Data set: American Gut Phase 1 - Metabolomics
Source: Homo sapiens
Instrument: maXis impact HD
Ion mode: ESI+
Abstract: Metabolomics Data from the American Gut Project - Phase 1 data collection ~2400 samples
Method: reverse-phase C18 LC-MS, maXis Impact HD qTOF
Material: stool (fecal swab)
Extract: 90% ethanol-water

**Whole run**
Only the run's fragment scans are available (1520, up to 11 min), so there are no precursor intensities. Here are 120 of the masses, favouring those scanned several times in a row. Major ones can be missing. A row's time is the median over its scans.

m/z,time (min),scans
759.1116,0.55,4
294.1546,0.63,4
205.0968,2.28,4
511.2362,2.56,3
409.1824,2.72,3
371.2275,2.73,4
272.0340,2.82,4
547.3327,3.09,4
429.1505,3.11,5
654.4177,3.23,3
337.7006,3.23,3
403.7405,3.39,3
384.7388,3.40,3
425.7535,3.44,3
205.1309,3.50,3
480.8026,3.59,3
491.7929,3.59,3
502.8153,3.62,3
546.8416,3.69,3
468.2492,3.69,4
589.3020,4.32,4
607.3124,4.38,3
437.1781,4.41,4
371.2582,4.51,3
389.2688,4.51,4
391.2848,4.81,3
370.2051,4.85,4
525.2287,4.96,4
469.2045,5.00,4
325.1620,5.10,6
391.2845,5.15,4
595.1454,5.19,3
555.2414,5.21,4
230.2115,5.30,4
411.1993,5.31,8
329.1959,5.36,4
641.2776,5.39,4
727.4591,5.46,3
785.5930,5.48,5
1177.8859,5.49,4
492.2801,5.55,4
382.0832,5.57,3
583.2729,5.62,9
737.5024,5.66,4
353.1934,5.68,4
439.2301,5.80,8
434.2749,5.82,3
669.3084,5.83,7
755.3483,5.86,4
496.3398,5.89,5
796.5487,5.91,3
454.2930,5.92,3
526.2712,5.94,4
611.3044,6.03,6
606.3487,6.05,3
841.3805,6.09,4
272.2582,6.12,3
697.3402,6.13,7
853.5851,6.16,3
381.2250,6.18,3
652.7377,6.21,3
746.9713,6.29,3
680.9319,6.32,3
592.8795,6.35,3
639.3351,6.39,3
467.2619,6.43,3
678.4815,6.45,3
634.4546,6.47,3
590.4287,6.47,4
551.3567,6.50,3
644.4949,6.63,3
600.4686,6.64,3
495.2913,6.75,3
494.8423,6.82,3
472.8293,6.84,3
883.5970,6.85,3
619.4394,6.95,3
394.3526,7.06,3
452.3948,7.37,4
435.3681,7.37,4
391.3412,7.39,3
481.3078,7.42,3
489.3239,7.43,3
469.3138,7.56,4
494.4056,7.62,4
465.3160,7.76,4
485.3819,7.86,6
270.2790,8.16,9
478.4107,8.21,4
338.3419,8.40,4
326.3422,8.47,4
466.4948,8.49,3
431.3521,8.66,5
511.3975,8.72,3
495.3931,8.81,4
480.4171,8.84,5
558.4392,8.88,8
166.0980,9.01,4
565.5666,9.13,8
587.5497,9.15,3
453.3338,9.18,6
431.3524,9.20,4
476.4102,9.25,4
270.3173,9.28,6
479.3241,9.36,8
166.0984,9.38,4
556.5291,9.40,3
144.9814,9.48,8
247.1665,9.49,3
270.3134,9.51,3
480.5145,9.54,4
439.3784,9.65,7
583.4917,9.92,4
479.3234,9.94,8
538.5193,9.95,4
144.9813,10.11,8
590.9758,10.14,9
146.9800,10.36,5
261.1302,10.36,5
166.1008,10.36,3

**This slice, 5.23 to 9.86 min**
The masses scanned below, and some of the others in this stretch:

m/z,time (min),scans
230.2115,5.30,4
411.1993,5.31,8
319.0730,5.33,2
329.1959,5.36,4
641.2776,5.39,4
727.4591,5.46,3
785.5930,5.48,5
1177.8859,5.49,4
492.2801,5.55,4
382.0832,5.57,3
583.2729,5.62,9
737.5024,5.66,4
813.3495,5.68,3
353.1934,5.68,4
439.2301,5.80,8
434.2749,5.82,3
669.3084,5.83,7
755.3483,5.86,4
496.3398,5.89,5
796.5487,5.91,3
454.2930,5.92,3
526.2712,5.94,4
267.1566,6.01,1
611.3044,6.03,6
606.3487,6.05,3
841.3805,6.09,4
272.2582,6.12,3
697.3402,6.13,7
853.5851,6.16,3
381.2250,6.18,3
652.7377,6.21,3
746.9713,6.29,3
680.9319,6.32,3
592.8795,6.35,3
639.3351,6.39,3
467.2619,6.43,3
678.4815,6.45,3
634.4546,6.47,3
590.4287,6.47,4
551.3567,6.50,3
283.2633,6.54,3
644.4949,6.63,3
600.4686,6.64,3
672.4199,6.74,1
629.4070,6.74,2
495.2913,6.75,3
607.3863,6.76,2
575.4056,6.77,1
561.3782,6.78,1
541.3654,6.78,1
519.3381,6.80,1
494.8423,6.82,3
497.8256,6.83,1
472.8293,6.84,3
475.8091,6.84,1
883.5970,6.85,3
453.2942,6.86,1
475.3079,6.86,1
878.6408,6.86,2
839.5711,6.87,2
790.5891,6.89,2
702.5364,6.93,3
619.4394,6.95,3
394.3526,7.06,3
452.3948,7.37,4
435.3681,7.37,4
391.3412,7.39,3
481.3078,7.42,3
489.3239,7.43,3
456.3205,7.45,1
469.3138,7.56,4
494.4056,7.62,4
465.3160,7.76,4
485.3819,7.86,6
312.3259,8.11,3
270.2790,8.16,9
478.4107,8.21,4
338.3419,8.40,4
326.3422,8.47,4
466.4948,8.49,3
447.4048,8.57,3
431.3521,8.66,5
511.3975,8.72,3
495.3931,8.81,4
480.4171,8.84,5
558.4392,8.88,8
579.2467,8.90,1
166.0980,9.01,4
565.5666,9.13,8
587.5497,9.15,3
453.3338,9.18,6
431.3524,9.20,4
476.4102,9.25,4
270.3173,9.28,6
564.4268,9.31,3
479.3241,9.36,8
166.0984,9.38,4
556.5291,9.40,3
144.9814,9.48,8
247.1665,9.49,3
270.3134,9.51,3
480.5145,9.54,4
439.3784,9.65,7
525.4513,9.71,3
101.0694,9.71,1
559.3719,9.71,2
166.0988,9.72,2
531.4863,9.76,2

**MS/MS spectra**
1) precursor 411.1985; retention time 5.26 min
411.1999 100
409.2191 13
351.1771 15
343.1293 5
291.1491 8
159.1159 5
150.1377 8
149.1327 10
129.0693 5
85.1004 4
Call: Losses from the precursor: C2H4O2 to 351.1771. Assigned ions: 351.1771 C17H28NaO6+, 159.1159 C12H15+, 149.1327 C11H17+, 129.0693 C10H9+. Tentative composition C19H32NaO8+.

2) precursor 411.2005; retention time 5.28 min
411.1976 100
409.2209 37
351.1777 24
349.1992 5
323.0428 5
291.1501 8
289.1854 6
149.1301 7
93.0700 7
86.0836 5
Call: Losses from the precursor: C2H4O2 to 351.1777. Tentative composition C19H32NaO8+. This scan alone may not settle the call.

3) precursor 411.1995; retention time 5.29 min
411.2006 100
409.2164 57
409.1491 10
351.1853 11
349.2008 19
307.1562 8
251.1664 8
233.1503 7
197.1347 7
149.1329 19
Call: Ion formula C19H32NaO8+; adduct and structure open. This scan alone may not settle the call.

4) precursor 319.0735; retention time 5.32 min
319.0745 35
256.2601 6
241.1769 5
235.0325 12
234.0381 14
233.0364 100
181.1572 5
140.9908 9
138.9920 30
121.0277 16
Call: Tentatively Fenofibric acid, CC(C)(Oc1ccc(C(=O)c2ccc(Cl)cc2)cc1)C(=O)O (C17H15ClO4, [M+H]+). Estimated probability 0.54. Likely class: Benzene and substituted derivatives. This scan alone may not settle the call.
Chance of each structure for C17H15ClO4 [M+H]+:
- Fenofibric acid, CC(C)(Oc1ccc(C(=O)c2ccc(Cl)cc2)cc1)C(=O)O: 0.54
- 2-[2-(4-chlorobenzoyl)phenoxy]-2-methylpropanoic acid, CC(C)(Oc1ccccc1C(=O)c1ccc(Cl)cc1)C(=O)O: 0.03
- something else: 0.43

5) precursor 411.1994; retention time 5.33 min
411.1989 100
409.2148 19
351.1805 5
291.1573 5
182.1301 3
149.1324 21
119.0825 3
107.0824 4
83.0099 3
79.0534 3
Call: Tentative composition C19H32NaO8+. This scan alone may not settle the call. Estimated probability 0.88.

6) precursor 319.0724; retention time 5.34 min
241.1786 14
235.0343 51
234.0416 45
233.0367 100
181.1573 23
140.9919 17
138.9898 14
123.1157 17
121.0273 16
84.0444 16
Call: Fragment formulas: 233.0367 C13H10ClO2+, 121.0273 C7H5O2+. Tentatively Fenofibric acid, CC(C)(Oc1ccc(C(=O)c2ccc(Cl)cc2)cc1)C(=O)O (C17H15ClO4, [M+H]+). Much of the strong signal is not assigned to this ion.

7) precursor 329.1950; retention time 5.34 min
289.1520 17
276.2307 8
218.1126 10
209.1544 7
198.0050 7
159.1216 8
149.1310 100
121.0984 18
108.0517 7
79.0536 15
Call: Losses from the precursor: C6H12O6 to 149.1310. Ion formula C17H29O6+; adduct and structure open. This scan alone may not settle the call.

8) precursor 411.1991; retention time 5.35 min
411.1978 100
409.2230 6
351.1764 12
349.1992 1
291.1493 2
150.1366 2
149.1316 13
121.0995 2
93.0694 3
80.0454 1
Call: Losses from the precursor: C2H4O2 to 351.1764. Tentative composition C19H32NaO8+. This scan alone may not settle the call. Estimated probability 0.88.

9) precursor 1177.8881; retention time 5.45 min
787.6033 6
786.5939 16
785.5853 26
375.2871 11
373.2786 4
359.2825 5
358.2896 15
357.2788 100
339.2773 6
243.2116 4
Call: Tentative composition C71H122N2O9P+. This scan alone may not settle the call. Estimated probability 0.78.

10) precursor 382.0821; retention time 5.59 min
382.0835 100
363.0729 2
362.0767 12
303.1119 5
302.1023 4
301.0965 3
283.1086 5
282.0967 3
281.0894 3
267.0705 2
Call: Losses from the precursor: HF to 362.0767. [M+H]+ of C17H14F3N3O2S, probably celecoxib, Cc1ccc(-c2cc(C(F)(F)F)nn2-c2ccc(S(N)(=O)=O)cc2)cc1. Estimated probability 0.78. Likely class: Azoles.
Chance of each structure for C17H14F3N3O2S [M+H]+:
- celecoxib, Cc1ccc(-c2cc(C(F)(F)F)nn2-c2ccc(S(N)(=O)=O)cc2)cc1: 0.78
- Cc1cccc(-c2cc(C(F)(F)F)nn2-c2ccc(S(N)(=O)=O)cc2)c1: 0.04
- something else: 0.18

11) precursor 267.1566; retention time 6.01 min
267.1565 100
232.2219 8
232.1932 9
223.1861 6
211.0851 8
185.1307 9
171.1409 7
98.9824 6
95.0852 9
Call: Likely formula C13H24O4 ([M+Na]+, ion C13H24NaO4+).

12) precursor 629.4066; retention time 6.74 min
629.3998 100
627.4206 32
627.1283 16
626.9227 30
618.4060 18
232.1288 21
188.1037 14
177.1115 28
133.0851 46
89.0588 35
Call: By mass alone: 89.0588 C4H9O2+. Often a marker: 89.0588 (polyethylene glycol unit); isomers are possible.

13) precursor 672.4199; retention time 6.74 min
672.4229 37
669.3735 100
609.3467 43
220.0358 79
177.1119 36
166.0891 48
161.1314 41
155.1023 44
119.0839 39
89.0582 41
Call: By mass alone: 161.1314 C12H17+.

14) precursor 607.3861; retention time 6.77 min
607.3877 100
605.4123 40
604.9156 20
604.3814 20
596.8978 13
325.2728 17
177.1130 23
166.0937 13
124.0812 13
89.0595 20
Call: By mass alone: 89.0595 C4H9O2+. Often a marker: 89.0595 (polyethylene glycol unit); isomers are possible.

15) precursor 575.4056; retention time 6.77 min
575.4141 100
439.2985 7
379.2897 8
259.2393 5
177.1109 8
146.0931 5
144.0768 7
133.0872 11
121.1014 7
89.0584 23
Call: By mass alone: 121.1014 C9H13+.

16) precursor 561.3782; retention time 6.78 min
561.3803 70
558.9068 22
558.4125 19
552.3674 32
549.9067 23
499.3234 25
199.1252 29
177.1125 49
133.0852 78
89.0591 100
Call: By mass alone: 89.0591 C4H9O2+. Often a marker: 89.0591 (polyethylene glycol unit); isomers are possible.

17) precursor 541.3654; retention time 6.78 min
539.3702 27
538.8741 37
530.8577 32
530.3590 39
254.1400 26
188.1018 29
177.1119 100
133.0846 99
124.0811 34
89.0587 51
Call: By mass alone: 89.0587 C4H9O2+. Often a marker: 89.0587 (polyethylene glycol unit); isomers are possible.

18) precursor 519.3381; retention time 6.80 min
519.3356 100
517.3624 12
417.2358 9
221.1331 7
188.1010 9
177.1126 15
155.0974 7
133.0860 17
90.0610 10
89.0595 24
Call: By mass alone: 133.0860 C6H13O3+, 89.0595 C4H9O2+. Often a marker: 133.0860 (polyethylene glycol unit), 89.0595 (polyethylene glycol unit); isomers are possible.

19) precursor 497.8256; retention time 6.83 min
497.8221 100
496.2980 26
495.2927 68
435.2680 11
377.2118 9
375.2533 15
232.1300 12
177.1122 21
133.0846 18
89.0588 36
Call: By mass alone: 89.0588 C4H9O2+. Often a marker: 89.0588 (polyethylene glycol unit); isomers are possible.

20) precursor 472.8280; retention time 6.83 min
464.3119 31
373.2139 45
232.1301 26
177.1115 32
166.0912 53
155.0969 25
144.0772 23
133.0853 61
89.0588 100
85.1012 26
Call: By mass alone: 89.0588 C4H9O2+, 85.1012 C6H13+. Often a marker: 89.0588 (polyethylene glycol unit); isomers are possible.

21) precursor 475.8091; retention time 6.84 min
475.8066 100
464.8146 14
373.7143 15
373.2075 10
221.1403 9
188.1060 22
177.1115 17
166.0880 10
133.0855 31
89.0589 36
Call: By mass alone: 89.0589 C4H9O2+. Often a marker: 89.0589 (polyethylene glycol unit); isomers are possible.

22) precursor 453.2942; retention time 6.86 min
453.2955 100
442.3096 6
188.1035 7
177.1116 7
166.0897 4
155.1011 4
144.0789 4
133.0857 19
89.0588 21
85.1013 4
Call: By mass alone: 133.0857 C6H13O3+, 89.0588 C4H9O2+, 85.1013 C6H13+. Often a marker: 133.0857 (polyethylene glycol unit), 89.0588 (polyethylene glycol unit); isomers are possible.

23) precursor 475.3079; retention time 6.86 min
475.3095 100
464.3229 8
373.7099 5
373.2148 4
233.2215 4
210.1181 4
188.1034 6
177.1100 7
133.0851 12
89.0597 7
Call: By mass alone: 89.0597 C4H9O2+. Often a marker: 89.0597 (polyethylene glycol unit); isomers are possible.

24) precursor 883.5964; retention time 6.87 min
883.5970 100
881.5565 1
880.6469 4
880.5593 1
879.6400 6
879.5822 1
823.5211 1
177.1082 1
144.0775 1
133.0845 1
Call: Tentative composition C43H88NaO16+. Another ion of the same compound would help confirm this.

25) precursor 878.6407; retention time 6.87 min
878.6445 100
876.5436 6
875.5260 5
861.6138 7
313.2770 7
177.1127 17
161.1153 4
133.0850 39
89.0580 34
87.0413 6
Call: Losses from the precursor: NH3 to 861.6138. Tentative composition C43H92NO16+. Estimated probability 0.65.
Chance of each structure for C43H88O16 [M+NH4]+:
- CCCCCCCCCCCCCOCCOCCOCCOCCOCCOCCOCCOCCOCCOCCOCCOCCOCCOCCOCCO: 0.38
- CC(C)CCCCCCCCCCOCCOCCOCCOCCOCCOCCOCCOCCOCCOCCOCCOCCOCCOCCOCCO: 0.03
- something else: 0.59

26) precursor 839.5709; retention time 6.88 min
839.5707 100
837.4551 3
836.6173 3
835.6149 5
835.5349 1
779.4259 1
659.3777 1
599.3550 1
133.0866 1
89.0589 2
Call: Tentative composition C41H84NaO15+. Another ion of the same compound would help confirm this.

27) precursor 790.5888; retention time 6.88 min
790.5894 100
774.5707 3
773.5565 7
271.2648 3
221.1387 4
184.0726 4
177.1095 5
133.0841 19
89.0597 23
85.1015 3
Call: Assigned ions: 773.5565 C39H81O14+, 221.1387 C10H21O5+, 89.0597 C4H9O2+, 85.1015 C6H13+. Likely formula C39H80O14 ([M+NH4]+, ion C39H84NO14+). Estimated probability 0.88. Likely class: Organooxygen compounds.
Chance of each structure for C39H80O14 [M+NH4]+:
- CCCCCCCCCCCCCOCCOCCOCCOCCOCCOCCOCCOCCOCCOCCOCCOCCOCCO: 0.37
- CC(C)CCCCCCCCCCOCCOCCOCCOCCOCCOCCOCCOCCOCCOCCOCCOCCOCCO: 0.06
- something else: 0.57

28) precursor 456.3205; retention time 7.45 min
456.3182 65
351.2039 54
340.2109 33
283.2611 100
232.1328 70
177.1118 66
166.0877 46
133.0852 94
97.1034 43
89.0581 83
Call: Unassigned.

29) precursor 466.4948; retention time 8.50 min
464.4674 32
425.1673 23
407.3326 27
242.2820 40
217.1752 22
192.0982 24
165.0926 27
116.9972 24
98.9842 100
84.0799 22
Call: By mass alone: 84.0799 C5H10N+. Often a marker: 84.0799 (lysine or pipecolate immonium); isomers are possible.

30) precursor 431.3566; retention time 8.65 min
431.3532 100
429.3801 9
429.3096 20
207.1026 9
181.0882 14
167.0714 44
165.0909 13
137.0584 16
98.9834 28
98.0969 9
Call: By mass alone: 98.0969 C6H12N+.

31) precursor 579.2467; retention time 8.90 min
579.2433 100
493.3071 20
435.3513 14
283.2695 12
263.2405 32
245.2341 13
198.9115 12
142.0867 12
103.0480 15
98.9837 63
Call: By mass alone: 142.0867 C7H12NO2+.

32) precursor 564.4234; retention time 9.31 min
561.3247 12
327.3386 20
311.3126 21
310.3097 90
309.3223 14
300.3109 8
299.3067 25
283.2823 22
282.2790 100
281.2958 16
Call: Tentative composition C33H58NO6+. Estimated probability 0.51.

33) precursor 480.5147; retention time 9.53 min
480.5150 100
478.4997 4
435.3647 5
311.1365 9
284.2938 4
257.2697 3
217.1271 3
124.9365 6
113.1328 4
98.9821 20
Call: Tentative composition C32H66NO+. This scan alone may not settle the call.

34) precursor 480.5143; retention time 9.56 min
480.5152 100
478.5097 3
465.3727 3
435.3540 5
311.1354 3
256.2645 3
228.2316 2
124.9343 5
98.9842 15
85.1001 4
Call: Tentative composition C32H66NO+. This scan alone may not settle the call.

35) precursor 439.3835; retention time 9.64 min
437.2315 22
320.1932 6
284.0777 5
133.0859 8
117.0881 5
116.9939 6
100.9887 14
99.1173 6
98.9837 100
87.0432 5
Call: By mass alone: 133.0859 C6H13O3+, 99.1173 C7H15+.

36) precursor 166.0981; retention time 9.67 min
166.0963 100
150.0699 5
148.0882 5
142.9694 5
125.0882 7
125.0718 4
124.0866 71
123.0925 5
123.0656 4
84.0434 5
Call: Losses from the precursor: C2H2O to 124.0866. Likely formula C8H11N3O ([M+H]+, ion C8H12N3O+). Estimated probability 0.89. Likely class: Organonitrogen compounds. This scan alone may not settle the call.
Chance of each structure for C8H11N3O [M+H]+:
- N-(2,5-dimethylpyrimidin-4-yl)acetamide, CC(=O)Nc1nc(C)ncc1C (in silico): 0.06
- N-(2,6-dimethylpyrimidin-4-yl)acetamide, CC(=O)Nc1cc(C)nc(C)n1 (in silico): 0.05
- N-(4,6-dimethylpyrimidin-2-yl)acetamide, CC(=O)Nc1nc(C)cc(C)n1: 0.05
- something else: 0.84

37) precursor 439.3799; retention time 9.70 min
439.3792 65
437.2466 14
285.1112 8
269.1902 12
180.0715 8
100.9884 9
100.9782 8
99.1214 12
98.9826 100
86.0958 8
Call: By mass alone: 86.0958 C5H12N+.

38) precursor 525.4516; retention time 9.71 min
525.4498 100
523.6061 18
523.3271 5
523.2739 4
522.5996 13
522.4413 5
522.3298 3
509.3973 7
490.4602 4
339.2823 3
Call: Tentative composition C32H61O5+. Another ion of the same compound would help confirm this.

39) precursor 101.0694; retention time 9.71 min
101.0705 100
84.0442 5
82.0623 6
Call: Tentative composition C4H9N2O+.

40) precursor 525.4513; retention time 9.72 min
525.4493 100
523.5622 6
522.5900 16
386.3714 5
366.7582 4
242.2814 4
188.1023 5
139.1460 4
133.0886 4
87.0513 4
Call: Tentative composition C32H61O5+. Another ion of the same compound would help confirm this.

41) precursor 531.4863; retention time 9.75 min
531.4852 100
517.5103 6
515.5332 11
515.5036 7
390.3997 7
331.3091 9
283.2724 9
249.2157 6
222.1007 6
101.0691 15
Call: Tentative composition C32H64N2NaO2+. Another ion of the same compound would help confirm this.

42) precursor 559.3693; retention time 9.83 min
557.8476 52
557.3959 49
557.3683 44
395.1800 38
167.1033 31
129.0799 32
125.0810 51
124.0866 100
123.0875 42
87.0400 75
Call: By mass alone: 124.0866 C6H10N3+.

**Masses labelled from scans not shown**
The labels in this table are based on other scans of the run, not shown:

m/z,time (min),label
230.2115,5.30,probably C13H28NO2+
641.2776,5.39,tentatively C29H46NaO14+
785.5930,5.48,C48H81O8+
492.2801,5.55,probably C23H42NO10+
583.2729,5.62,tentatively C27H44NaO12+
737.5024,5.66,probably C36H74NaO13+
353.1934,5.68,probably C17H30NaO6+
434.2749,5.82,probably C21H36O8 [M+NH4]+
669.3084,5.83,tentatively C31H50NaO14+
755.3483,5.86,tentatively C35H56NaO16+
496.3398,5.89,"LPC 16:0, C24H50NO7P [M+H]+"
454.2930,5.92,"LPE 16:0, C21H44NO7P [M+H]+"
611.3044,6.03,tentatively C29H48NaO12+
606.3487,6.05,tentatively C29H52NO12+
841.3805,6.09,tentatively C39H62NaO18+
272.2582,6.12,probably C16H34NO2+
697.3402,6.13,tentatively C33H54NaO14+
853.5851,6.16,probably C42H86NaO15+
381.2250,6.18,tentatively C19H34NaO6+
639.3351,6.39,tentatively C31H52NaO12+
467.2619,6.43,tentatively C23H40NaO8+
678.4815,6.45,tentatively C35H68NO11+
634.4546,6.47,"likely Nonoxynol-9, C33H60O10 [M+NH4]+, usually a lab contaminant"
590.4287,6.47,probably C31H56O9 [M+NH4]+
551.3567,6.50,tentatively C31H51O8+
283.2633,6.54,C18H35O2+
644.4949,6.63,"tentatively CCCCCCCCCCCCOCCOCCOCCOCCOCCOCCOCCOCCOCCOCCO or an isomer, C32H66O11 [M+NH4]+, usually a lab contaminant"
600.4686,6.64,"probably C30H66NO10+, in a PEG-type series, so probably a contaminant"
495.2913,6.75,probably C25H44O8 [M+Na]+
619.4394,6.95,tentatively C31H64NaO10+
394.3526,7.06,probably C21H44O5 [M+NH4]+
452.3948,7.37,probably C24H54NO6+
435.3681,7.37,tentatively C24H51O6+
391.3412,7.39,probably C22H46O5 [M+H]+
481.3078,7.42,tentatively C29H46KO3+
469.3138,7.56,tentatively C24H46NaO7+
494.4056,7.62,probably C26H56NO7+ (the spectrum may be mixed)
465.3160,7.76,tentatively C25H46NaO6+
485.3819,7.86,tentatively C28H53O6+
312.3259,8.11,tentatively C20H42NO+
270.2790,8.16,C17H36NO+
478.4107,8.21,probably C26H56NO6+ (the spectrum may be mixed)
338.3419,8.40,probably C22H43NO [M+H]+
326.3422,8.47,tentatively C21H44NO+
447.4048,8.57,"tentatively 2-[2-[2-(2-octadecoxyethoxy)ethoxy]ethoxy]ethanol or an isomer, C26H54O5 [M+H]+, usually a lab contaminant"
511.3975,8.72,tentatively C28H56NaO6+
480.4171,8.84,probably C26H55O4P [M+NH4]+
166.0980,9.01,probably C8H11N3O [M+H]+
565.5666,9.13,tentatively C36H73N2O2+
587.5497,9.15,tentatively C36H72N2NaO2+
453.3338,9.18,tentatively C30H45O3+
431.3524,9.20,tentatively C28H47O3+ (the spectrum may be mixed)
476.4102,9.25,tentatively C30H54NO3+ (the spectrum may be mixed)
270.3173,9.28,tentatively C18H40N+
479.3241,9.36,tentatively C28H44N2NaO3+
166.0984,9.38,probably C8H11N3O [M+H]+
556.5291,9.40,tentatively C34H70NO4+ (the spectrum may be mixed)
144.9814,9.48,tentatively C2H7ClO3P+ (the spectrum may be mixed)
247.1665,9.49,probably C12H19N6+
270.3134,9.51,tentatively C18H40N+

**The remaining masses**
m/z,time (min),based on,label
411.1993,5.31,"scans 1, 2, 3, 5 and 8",tentatively C19H32NaO8+
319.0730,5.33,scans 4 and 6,"tentatively Fenofibric acid, C17H15ClO4 [M+H]+"
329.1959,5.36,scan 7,probably C17H29O6+
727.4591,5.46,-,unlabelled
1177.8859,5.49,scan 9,tentatively C71H122N2O9P+
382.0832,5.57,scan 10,"likely celecoxib, C17H14F3N3O2S [M+H]+"
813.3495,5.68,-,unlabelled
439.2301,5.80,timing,probably [M+Na]+ of the molecule that gives 434.2749 (C21H36O8)
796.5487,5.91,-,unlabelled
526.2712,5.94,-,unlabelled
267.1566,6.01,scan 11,probably C13H24O4 [M+Na]+
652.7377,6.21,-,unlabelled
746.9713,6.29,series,"probably a PEG-type polymer or detergent, one of a series 44.026 Da apart in neutral mass"
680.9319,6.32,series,"probably a PEG-type polymer or detergent, one of a series 44.026 Da apart in neutral mass"
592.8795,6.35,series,"probably a PEG-type polymer or detergent, one of a series 44.026 Da apart in neutral mass"
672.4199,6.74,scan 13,unlabelled
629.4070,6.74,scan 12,unlabelled
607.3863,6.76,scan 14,unlabelled
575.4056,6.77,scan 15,unlabelled
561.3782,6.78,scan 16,unlabelled
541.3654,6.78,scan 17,unlabelled
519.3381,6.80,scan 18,unlabelled
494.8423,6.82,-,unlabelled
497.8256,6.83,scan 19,unlabelled
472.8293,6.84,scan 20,unlabelled
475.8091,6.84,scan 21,unlabelled
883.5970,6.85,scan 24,tentatively C43H88NaO16+
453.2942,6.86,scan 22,unlabelled
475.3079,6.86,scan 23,unlabelled
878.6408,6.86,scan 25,"tentatively C43H92NO16+, in a PEG-type series, so probably a contaminant"
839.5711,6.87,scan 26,tentatively C41H84NaO15+
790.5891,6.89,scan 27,"probably C39H80O14 [M+NH4]+, in a PEG-type series, so probably a contaminant"
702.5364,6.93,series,"probably a PEG-type polymer or detergent, one of a series 44.026 Da apart in neutral mass"
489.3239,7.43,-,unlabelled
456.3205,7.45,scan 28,unlabelled
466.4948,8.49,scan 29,unlabelled
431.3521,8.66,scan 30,unlabelled
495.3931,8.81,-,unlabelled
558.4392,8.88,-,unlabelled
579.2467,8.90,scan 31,unlabelled
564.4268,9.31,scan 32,tentatively C33H58NO6+
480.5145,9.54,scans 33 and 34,tentatively C32H66NO+
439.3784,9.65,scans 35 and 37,unlabelled
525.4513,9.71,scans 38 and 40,tentatively C32H61O5+
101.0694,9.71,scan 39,tentatively C4H9N2O+
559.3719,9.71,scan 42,unlabelled
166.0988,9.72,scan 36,probably C8H11N3O [M+H]+
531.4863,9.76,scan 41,tentatively C32H64N2NaO2+

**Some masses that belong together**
- At 5.82 min, 2 masses probably come from one molecule, C21H36O8: 434.2749 [M+NH4]+ and 439.2301 [M+Na]+.